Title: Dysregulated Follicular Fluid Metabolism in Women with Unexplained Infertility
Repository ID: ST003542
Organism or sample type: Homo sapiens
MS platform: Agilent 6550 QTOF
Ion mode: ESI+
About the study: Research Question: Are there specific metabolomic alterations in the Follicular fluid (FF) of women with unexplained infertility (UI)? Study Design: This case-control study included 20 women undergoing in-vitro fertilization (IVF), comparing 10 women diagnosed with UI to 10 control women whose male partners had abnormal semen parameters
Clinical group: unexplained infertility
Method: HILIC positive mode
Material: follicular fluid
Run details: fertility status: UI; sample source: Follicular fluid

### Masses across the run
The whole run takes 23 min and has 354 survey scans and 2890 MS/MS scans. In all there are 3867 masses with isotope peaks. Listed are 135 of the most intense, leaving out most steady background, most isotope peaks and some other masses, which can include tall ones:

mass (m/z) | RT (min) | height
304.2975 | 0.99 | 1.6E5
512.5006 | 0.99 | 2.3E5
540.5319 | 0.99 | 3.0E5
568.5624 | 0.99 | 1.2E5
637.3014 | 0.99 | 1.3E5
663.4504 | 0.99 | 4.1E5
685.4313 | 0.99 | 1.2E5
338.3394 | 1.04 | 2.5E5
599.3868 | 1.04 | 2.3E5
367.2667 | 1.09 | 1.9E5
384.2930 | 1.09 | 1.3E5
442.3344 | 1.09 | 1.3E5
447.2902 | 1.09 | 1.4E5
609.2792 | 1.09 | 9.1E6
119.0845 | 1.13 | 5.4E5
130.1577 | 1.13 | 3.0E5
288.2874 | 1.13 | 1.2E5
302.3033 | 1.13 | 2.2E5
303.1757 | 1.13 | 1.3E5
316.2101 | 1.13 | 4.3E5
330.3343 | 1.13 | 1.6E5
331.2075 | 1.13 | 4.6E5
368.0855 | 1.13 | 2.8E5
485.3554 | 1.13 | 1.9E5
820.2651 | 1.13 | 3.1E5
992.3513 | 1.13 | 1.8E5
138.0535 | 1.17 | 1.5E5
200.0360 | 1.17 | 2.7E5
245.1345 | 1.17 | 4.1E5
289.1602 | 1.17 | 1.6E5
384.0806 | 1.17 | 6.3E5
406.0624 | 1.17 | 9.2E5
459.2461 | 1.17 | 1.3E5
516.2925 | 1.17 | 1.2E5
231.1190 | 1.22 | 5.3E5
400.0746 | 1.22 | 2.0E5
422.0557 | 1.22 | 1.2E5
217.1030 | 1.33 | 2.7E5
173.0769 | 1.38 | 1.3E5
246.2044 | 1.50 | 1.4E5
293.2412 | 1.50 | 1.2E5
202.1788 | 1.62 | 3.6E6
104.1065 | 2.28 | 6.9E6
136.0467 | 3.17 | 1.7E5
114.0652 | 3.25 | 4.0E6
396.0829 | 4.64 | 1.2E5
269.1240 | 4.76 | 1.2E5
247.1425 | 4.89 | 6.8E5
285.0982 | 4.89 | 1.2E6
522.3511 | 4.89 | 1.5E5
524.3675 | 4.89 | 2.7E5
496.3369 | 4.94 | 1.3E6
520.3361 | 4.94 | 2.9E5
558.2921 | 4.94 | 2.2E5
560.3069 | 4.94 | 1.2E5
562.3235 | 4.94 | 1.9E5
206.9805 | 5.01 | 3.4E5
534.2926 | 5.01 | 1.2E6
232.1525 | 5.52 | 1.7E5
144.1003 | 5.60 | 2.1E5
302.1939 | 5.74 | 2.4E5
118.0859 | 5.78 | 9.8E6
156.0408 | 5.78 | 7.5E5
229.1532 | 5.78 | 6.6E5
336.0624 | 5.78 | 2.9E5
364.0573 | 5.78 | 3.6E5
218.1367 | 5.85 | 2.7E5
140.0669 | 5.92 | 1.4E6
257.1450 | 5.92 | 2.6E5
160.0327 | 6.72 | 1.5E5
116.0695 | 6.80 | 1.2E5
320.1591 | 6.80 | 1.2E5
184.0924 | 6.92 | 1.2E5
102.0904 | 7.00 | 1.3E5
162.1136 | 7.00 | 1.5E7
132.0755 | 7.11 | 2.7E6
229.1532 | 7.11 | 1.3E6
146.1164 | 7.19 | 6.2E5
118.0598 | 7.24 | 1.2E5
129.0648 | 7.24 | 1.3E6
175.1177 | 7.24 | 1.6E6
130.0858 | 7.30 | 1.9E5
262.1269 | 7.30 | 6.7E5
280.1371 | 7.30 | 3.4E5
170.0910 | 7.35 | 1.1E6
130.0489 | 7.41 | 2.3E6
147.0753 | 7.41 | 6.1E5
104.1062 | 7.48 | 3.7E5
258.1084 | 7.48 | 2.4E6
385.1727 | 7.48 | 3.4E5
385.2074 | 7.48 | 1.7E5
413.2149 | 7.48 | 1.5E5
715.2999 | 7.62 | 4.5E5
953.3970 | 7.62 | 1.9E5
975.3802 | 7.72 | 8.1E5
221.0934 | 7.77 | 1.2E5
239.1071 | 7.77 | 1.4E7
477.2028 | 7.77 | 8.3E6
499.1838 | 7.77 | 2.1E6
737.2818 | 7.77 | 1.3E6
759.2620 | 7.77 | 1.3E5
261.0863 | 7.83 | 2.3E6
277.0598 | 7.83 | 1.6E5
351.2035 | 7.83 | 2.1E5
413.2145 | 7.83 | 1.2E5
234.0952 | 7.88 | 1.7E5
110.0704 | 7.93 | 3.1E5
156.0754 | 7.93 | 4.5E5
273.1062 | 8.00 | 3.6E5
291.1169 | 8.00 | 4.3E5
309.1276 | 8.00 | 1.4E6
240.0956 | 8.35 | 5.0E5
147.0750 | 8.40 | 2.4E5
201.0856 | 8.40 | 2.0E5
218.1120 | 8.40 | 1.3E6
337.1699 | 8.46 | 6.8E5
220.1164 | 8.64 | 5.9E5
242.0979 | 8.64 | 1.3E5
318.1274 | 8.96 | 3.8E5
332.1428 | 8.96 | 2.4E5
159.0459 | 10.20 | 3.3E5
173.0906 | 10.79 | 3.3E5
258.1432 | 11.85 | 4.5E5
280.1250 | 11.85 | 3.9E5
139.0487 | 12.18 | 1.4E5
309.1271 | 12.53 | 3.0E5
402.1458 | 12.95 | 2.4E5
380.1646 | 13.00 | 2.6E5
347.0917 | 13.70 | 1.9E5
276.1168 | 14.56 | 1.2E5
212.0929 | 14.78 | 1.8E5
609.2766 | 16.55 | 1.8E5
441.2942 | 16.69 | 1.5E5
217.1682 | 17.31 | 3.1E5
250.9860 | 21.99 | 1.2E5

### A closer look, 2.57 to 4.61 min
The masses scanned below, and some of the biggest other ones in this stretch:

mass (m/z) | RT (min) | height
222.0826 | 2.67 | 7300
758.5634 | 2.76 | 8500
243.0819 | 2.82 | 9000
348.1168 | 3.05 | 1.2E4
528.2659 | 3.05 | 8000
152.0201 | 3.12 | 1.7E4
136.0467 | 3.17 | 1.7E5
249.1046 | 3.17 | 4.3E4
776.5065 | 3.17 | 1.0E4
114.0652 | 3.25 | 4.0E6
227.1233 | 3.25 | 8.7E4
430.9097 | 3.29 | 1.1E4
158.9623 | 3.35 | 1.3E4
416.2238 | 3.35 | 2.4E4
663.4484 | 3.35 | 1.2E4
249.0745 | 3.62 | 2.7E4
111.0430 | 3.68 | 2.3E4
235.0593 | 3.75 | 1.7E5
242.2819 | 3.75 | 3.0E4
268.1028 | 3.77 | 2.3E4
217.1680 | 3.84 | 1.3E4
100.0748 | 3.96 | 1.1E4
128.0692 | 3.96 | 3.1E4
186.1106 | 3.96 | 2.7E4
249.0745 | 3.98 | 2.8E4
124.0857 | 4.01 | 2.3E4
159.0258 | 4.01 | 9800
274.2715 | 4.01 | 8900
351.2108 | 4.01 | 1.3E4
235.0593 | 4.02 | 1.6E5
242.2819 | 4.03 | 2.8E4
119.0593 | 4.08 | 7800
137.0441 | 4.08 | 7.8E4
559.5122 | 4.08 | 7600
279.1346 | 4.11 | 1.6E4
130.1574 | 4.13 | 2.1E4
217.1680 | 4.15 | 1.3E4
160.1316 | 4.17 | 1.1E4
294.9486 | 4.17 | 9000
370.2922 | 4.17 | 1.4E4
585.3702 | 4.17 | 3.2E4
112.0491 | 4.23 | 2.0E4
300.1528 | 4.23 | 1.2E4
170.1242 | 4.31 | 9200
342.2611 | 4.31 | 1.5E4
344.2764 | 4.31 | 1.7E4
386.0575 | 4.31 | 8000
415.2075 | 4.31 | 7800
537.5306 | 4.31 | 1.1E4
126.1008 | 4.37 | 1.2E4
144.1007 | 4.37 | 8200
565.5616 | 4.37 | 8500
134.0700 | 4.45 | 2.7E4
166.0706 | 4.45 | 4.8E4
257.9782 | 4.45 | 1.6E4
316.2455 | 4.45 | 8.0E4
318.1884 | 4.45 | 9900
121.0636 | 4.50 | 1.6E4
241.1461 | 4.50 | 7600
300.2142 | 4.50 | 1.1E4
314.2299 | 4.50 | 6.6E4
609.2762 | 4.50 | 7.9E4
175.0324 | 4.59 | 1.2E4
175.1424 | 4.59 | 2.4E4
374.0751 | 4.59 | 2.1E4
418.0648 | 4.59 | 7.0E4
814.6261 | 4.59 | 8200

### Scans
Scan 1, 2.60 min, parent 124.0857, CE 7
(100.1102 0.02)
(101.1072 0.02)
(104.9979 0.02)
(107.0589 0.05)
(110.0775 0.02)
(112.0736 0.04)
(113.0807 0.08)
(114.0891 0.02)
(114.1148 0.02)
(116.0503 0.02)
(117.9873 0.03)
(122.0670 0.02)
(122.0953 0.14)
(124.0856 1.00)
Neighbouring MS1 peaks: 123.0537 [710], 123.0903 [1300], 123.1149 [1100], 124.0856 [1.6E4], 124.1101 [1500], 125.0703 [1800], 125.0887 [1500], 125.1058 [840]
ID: Ion formula probably C6H10N3+.

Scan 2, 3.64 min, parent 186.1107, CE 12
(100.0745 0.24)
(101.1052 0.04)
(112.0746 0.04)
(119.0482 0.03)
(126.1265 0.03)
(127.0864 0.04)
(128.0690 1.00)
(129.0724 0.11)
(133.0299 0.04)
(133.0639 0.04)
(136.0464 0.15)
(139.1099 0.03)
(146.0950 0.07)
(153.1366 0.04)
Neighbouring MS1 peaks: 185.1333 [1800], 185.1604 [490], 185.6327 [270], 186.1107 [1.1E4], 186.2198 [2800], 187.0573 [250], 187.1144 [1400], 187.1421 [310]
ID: Ion formula probably C9H16NO3+. Estimated probability 0.68.
Chance of each structure for C9H15NO3 [M+H]+:
0.13 CC(=O)CC(C)NC1CCOC1=O (in silico)
0.04 CC(=O)CCN1CCCC1C(=O)O (in silico)
0.83 not listed
Assigned peaks:
m/z 128.0690 C6H10NO2+ loss of C3H6O
m/z 100.0745 C5H10NO+ loss of C4H6O2

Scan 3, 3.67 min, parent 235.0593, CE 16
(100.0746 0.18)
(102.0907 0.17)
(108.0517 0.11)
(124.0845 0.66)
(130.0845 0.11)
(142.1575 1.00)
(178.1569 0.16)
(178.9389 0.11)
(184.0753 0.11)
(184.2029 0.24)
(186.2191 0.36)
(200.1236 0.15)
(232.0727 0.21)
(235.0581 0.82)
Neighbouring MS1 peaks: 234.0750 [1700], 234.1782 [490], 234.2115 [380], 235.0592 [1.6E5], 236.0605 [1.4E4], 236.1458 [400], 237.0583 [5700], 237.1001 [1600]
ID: Small ions: 102.0907 C5H12NO+.

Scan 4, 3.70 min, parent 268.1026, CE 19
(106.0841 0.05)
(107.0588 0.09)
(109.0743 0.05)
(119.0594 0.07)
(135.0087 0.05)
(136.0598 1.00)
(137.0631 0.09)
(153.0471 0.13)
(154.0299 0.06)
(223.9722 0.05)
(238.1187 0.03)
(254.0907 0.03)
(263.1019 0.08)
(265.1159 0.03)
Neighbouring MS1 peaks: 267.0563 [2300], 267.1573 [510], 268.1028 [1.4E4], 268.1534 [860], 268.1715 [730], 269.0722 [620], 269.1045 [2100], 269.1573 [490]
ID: Ion formula probably C10H14N5O4+. Estimated probability 0.69.
Chance of each structure for C10H13N5O4 [M+H]+:
0.25 Adenosine, Nc1ncnc2c1ncn2C1OC(CO)C(O)C1O
0.75 not listed
Assigned peaks:
m/z 119.0594 C7H7N2+
m/z 109.0743 C6H9N2+
m/z 107.0588 C6H7N2+

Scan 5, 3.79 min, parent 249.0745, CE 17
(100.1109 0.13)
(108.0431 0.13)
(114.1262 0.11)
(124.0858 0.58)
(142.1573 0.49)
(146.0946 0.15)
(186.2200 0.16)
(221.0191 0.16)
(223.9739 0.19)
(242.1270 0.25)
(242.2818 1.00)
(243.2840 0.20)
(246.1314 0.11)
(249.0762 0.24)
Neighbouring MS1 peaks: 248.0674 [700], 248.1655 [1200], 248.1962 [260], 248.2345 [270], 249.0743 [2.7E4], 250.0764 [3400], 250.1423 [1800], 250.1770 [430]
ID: Small ions: 124.0858 C6H10N3+, 100.1109 C6H14N+.

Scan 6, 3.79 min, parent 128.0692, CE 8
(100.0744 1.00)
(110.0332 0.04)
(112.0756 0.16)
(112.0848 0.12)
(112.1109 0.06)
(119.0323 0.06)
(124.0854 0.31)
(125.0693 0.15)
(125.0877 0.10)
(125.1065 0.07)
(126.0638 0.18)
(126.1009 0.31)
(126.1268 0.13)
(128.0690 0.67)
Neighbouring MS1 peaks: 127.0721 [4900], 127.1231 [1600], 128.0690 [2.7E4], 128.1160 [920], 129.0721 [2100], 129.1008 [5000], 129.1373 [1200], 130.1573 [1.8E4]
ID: Appears at about the same time as scan 2, which has this ion among its fragments, so it may be a piece formed before the scan. Without that clue: Ion formula probably C6H10NO2+. This spectrum alone may not be enough to confirm it.

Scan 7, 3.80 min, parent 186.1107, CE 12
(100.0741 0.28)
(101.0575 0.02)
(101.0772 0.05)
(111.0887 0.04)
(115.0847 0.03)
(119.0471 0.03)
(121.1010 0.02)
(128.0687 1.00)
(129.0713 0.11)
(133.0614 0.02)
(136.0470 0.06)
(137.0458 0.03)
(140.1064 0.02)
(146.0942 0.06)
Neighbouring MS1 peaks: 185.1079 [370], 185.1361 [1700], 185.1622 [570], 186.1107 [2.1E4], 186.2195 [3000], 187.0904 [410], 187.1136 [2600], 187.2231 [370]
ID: Ion formula probably C9H16NO3+. Estimated probability 0.68.
Chance of each structure for C9H15NO3 [M+H]+:
0.13 CC(=O)CC(C)NC1CCOC1=O (in silico)
0.04 CC(=O)CCN1CCCC1C(=O)O (in silico)
0.83 not listed
Assigned peaks:
m/z 128.0687 C6H10NO2+ loss of C3H6O
m/z 100.0741 C5H10NO+ loss of C4H6O2

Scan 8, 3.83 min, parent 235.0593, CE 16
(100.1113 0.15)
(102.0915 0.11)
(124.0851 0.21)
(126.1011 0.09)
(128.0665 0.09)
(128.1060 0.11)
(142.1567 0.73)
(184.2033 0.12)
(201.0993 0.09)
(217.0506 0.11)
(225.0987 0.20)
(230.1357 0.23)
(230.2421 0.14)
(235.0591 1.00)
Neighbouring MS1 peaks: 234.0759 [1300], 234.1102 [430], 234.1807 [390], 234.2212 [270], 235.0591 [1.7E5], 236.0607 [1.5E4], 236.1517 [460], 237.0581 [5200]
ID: Small ions: 126.1011 C6H12N3+, 124.0851 C6H10N3+.

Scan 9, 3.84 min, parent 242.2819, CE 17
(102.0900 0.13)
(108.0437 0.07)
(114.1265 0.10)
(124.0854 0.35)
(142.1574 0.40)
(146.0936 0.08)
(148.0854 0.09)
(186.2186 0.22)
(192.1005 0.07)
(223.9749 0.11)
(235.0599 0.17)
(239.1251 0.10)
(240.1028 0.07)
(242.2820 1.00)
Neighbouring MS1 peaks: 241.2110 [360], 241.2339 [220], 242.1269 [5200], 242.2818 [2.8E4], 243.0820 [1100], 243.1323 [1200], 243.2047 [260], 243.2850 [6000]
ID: Ion formula probably C16H36N+.

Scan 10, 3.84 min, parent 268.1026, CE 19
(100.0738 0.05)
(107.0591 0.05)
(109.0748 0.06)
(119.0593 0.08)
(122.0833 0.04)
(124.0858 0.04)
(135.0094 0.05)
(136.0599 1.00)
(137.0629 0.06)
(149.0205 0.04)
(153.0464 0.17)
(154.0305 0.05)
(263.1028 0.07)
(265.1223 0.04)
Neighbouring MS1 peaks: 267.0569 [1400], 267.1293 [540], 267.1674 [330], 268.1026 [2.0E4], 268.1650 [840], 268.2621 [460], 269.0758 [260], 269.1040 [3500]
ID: Ion formula probably C10H14N5O4+. Estimated probability 0.78.
Chance of each structure for C10H13N5O4 [M+H]+:
0.21 Adenosine, Nc1ncnc2c1ncn2C1OC(CO)C(O)C1O
0.79 not listed
Assigned peaks:
m/z 119.0593 C7H7N2+
m/z 109.0748 C6H9N2+
m/z 107.0591 C6H7N2+

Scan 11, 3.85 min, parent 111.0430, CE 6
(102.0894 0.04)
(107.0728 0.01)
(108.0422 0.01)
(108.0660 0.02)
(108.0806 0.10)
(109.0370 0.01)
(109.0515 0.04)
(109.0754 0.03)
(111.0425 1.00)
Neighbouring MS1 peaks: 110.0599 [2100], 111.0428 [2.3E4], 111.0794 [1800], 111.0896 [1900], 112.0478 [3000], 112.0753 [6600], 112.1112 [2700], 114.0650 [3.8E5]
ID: Ion formula probably C6H7O2+. Possibly formed in the source.

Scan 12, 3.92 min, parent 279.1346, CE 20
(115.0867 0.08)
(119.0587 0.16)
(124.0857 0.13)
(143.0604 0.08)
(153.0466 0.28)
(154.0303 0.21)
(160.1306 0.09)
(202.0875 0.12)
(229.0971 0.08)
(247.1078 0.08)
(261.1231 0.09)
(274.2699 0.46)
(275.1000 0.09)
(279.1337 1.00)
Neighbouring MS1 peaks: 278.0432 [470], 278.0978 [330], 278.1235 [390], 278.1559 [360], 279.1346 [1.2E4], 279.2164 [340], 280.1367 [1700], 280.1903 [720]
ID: Neutral losses: H2O to 261.1231, CH4O to 247.1078. Small ions: 124.0857 C6H10N3+, 119.0587 C7H7N2+.

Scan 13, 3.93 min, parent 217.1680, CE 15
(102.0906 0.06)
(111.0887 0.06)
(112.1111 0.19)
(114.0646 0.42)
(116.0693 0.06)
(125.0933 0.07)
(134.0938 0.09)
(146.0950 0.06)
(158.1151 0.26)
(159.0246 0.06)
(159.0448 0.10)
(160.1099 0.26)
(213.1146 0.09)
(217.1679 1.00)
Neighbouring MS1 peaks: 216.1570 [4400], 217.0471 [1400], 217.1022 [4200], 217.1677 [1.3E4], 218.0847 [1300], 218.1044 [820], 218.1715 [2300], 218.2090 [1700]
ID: Small ions: 160.1099 C11H14N+, 146.0950 C10H12N+, 112.1111 C7H14N+.

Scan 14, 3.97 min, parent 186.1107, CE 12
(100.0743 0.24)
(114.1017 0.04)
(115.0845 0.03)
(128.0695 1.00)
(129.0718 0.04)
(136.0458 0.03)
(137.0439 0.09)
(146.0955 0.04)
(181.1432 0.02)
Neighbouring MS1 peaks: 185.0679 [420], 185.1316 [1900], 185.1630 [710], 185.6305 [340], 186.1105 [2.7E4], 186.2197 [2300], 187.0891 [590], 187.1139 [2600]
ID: Ion formula probably C9H16NO3+. Estimated probability 0.68.
Chance of each structure for C9H15NO3 [M+H]+:
0.13 CC(=O)CC(C)NC1CCOC1=O (in silico)
0.04 CC(=O)CCN1CCCC1C(=O)O (in silico)
0.83 not listed
Assigned peaks:
m/z 128.0695 C6H10NO2+ loss of C3H6O
m/z 100.0743 C5H10NO+ loss of C4H6O2

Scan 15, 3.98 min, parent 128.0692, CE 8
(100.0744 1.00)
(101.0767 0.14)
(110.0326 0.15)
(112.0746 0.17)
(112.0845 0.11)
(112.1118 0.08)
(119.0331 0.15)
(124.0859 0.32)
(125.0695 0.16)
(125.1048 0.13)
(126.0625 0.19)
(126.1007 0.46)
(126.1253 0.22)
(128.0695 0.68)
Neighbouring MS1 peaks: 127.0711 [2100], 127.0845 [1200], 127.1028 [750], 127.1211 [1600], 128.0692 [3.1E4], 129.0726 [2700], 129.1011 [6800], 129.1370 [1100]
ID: This mass peaks at the same time as that of scan 2, whose fragments include this mass, so it may be a piece formed before the scan. Going by this scan only: Ion formula probably C6H10NO2+. This spectrum alone may not be enough to confirm it. Some main peaks are unassigned, so the spectrum may be mixed.

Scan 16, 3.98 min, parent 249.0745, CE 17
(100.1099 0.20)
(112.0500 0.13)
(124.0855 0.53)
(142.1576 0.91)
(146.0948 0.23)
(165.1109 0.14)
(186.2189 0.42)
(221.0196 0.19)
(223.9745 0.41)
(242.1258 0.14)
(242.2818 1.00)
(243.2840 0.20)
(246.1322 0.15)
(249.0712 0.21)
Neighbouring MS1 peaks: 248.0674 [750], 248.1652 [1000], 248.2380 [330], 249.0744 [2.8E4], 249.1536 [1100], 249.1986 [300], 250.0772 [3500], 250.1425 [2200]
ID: Small ions: 124.0855 C6H10N3+.

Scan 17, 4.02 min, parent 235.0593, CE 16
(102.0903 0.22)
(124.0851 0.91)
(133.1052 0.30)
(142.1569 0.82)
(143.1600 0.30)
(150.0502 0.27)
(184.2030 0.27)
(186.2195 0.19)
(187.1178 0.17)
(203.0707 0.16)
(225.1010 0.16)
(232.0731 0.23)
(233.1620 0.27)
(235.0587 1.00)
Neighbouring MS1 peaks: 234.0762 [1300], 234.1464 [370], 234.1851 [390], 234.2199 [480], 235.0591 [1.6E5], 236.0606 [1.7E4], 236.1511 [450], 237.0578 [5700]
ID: Small ions: 124.0851 C6H10N3+.

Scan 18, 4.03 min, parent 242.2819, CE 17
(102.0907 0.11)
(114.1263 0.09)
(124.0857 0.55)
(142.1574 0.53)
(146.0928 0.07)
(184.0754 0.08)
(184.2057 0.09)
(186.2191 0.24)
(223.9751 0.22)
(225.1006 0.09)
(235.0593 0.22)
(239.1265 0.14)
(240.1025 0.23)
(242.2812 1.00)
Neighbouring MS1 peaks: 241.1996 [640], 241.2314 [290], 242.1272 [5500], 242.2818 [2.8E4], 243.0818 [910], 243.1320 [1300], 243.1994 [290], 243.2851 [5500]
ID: Ion formula probably C16H36N+.

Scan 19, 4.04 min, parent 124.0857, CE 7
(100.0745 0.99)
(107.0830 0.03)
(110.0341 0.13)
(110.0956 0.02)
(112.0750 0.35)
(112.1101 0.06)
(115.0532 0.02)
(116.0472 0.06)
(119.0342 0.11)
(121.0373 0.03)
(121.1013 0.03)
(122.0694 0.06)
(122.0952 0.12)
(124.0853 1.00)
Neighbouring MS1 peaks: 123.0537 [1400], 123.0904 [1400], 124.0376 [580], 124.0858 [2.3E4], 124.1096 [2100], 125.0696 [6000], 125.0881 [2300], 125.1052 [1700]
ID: Small ions: 122.0694 C6H8N3+.

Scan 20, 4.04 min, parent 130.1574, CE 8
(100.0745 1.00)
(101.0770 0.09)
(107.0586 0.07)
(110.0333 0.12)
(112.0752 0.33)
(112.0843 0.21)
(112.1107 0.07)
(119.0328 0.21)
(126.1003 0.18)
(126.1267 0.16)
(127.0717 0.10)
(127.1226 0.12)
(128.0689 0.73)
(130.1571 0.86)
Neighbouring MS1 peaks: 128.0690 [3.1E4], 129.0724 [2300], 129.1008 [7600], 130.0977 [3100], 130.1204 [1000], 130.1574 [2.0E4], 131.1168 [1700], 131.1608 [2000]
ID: Unassigned.

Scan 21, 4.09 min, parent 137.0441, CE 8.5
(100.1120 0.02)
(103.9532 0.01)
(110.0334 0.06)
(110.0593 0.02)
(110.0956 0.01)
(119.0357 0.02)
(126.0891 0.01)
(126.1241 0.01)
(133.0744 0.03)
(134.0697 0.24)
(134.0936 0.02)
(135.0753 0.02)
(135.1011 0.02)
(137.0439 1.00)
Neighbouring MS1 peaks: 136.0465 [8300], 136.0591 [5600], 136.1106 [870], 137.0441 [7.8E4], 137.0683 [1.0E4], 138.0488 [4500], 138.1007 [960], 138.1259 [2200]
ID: Ion formula probably C5H5N4O+. This spectrum alone may not be enough to confirm it.

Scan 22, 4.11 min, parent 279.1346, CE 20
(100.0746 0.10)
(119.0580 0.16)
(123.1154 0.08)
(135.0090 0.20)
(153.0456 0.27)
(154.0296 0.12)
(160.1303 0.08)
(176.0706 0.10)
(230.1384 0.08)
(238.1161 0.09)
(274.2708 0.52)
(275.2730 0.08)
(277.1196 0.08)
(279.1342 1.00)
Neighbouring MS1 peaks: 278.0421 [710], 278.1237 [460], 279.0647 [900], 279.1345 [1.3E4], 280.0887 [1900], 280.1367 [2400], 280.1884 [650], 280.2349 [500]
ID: Small ions: 123.1154 C9H15+.

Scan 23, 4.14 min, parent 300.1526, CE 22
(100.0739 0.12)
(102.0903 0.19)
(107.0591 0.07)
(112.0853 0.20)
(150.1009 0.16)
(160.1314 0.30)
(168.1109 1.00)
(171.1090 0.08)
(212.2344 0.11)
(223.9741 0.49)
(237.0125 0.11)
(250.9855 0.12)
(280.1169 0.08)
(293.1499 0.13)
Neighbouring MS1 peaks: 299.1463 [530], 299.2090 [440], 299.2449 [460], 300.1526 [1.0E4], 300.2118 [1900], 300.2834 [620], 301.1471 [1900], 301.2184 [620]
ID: Neutral losses: C5H8O4 to 168.1109. Small ions: 168.1109 C8H14N3O+, 150.1009 C8H12N3+, 112.0853 C5H10N3+, 107.0591 C6H7N2+.

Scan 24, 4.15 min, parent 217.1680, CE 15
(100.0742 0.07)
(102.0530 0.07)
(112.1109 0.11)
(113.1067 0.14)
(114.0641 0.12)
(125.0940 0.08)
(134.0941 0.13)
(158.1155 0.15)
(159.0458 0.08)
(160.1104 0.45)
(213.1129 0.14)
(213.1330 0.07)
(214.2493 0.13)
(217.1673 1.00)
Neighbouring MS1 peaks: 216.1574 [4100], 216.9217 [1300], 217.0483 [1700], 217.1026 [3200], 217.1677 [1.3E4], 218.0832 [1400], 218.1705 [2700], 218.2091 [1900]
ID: Small ions: 160.1104 C11H14N+, 113.1067 C6H13N2+, 112.1109 C7H14N+.

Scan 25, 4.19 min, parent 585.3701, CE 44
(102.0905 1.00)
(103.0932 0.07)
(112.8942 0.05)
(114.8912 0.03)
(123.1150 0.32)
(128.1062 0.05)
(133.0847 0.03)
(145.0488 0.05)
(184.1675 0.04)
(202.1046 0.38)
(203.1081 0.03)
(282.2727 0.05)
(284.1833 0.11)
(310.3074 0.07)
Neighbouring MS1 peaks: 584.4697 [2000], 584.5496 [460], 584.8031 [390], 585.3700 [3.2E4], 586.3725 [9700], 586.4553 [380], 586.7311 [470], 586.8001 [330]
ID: Small ions: 128.1062 C7H14NO+, 123.1150 C9H15+. Formula candidates: C30H53N2O9+, score 0.18.

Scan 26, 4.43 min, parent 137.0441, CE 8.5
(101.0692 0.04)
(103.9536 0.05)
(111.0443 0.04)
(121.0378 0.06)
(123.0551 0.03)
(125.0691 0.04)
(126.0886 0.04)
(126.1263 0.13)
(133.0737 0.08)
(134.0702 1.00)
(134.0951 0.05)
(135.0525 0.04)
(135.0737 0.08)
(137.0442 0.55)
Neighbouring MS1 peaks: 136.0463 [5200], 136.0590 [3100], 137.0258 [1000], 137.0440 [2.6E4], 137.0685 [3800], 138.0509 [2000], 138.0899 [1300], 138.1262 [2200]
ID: Ion formula probably C5H5N4O+. This spectrum alone may not be enough to confirm it. Some main peaks are unassigned, so the spectrum may be mixed.

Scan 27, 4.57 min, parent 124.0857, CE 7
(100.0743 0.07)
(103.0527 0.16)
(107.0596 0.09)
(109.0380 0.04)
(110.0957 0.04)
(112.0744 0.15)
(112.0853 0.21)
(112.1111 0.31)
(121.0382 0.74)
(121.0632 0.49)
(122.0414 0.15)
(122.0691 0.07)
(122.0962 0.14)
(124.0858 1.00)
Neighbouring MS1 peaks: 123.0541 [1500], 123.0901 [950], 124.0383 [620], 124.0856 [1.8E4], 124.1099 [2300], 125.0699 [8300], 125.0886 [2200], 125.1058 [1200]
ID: Neutral losses: NH3 to 107.0596. Small ions: 107.0596 C6H7N2+.

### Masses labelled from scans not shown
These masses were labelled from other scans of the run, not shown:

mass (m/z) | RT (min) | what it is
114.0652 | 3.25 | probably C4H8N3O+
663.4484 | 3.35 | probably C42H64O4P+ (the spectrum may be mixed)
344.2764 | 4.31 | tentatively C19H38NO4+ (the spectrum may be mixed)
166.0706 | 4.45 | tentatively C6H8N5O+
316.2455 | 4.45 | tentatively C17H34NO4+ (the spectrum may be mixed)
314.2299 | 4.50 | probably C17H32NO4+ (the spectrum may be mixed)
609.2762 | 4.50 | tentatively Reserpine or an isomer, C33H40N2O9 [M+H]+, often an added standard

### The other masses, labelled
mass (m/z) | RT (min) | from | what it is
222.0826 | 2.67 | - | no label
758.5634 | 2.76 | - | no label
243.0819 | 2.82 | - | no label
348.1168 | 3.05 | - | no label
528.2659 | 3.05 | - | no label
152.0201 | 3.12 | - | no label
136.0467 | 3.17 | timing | probably [M+Na]+ of the molecule that gives 114.0652 (C4H7N3O)
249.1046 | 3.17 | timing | probably [2M+Na]+ of the molecule that gives 114.0652 (C4H7N3O)
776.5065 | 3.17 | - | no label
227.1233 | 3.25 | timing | probably [2M+H]+ of the molecule that gives 114.0652 (C4H7N3O)
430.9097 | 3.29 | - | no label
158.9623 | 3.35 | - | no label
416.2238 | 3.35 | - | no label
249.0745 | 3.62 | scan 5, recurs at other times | no label (perhaps background, or a peak's tail)
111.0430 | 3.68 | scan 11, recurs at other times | tentatively C6H7O2+ (perhaps background, or a peak's tail)
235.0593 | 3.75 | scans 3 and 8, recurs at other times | no label (perhaps background, or a peak's tail)
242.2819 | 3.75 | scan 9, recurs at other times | tentatively C16H36N+ (perhaps background, or a peak's tail)
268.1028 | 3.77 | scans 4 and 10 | tentatively C10H14N5O4+
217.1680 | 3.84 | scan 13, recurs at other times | no label (perhaps background, or a peak's tail)
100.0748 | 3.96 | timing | probably an in-source fragment of the molecule that gives 128.0692 (tentatively C6H10NO2+)
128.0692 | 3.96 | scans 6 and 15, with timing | C6H10NO2+, probably an in-source fragment of the molecule that gives 186.1106 (tentatively C9H16NO3+)
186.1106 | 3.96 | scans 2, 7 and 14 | tentatively C9H16NO3+
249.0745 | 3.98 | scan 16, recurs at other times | no label (perhaps background, or a peak's tail)
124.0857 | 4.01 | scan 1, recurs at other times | tentatively C6H10N3+ (perhaps background, or a peak's tail)
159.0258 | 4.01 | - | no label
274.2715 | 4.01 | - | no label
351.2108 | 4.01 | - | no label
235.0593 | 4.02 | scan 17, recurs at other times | no label (perhaps background, or a peak's tail)
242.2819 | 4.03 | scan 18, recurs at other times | tentatively C16H36N+ (perhaps background, or a peak's tail)
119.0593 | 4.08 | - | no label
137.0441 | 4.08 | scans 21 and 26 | tentatively C5H5N4O+
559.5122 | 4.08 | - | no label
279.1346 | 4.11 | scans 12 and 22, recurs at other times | no label (perhaps background, or a peak's tail)
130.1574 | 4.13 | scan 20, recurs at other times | no label (perhaps background, or a peak's tail)
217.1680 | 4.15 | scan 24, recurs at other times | no label (perhaps background, or a peak's tail)
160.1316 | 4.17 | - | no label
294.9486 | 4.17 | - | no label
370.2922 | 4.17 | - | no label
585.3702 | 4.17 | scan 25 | no label
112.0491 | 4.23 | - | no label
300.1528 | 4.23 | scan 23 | no label
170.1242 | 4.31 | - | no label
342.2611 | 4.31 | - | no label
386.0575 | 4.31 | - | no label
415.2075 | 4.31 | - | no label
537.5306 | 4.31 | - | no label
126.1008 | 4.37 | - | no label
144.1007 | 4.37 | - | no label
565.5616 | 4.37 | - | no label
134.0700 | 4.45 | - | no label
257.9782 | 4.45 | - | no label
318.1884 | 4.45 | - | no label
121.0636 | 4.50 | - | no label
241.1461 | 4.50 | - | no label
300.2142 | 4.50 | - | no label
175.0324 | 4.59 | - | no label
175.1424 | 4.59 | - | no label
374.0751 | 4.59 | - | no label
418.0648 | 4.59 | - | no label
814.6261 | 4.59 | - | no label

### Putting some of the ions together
- At 3.25 min, 4 masses probably come from one molecule, C4H7N3O: 114.0652 [M+H]+, 136.0467 [M+Na]+, 227.1233 [2M+H]+ and 249.1046 [2M+Na]+.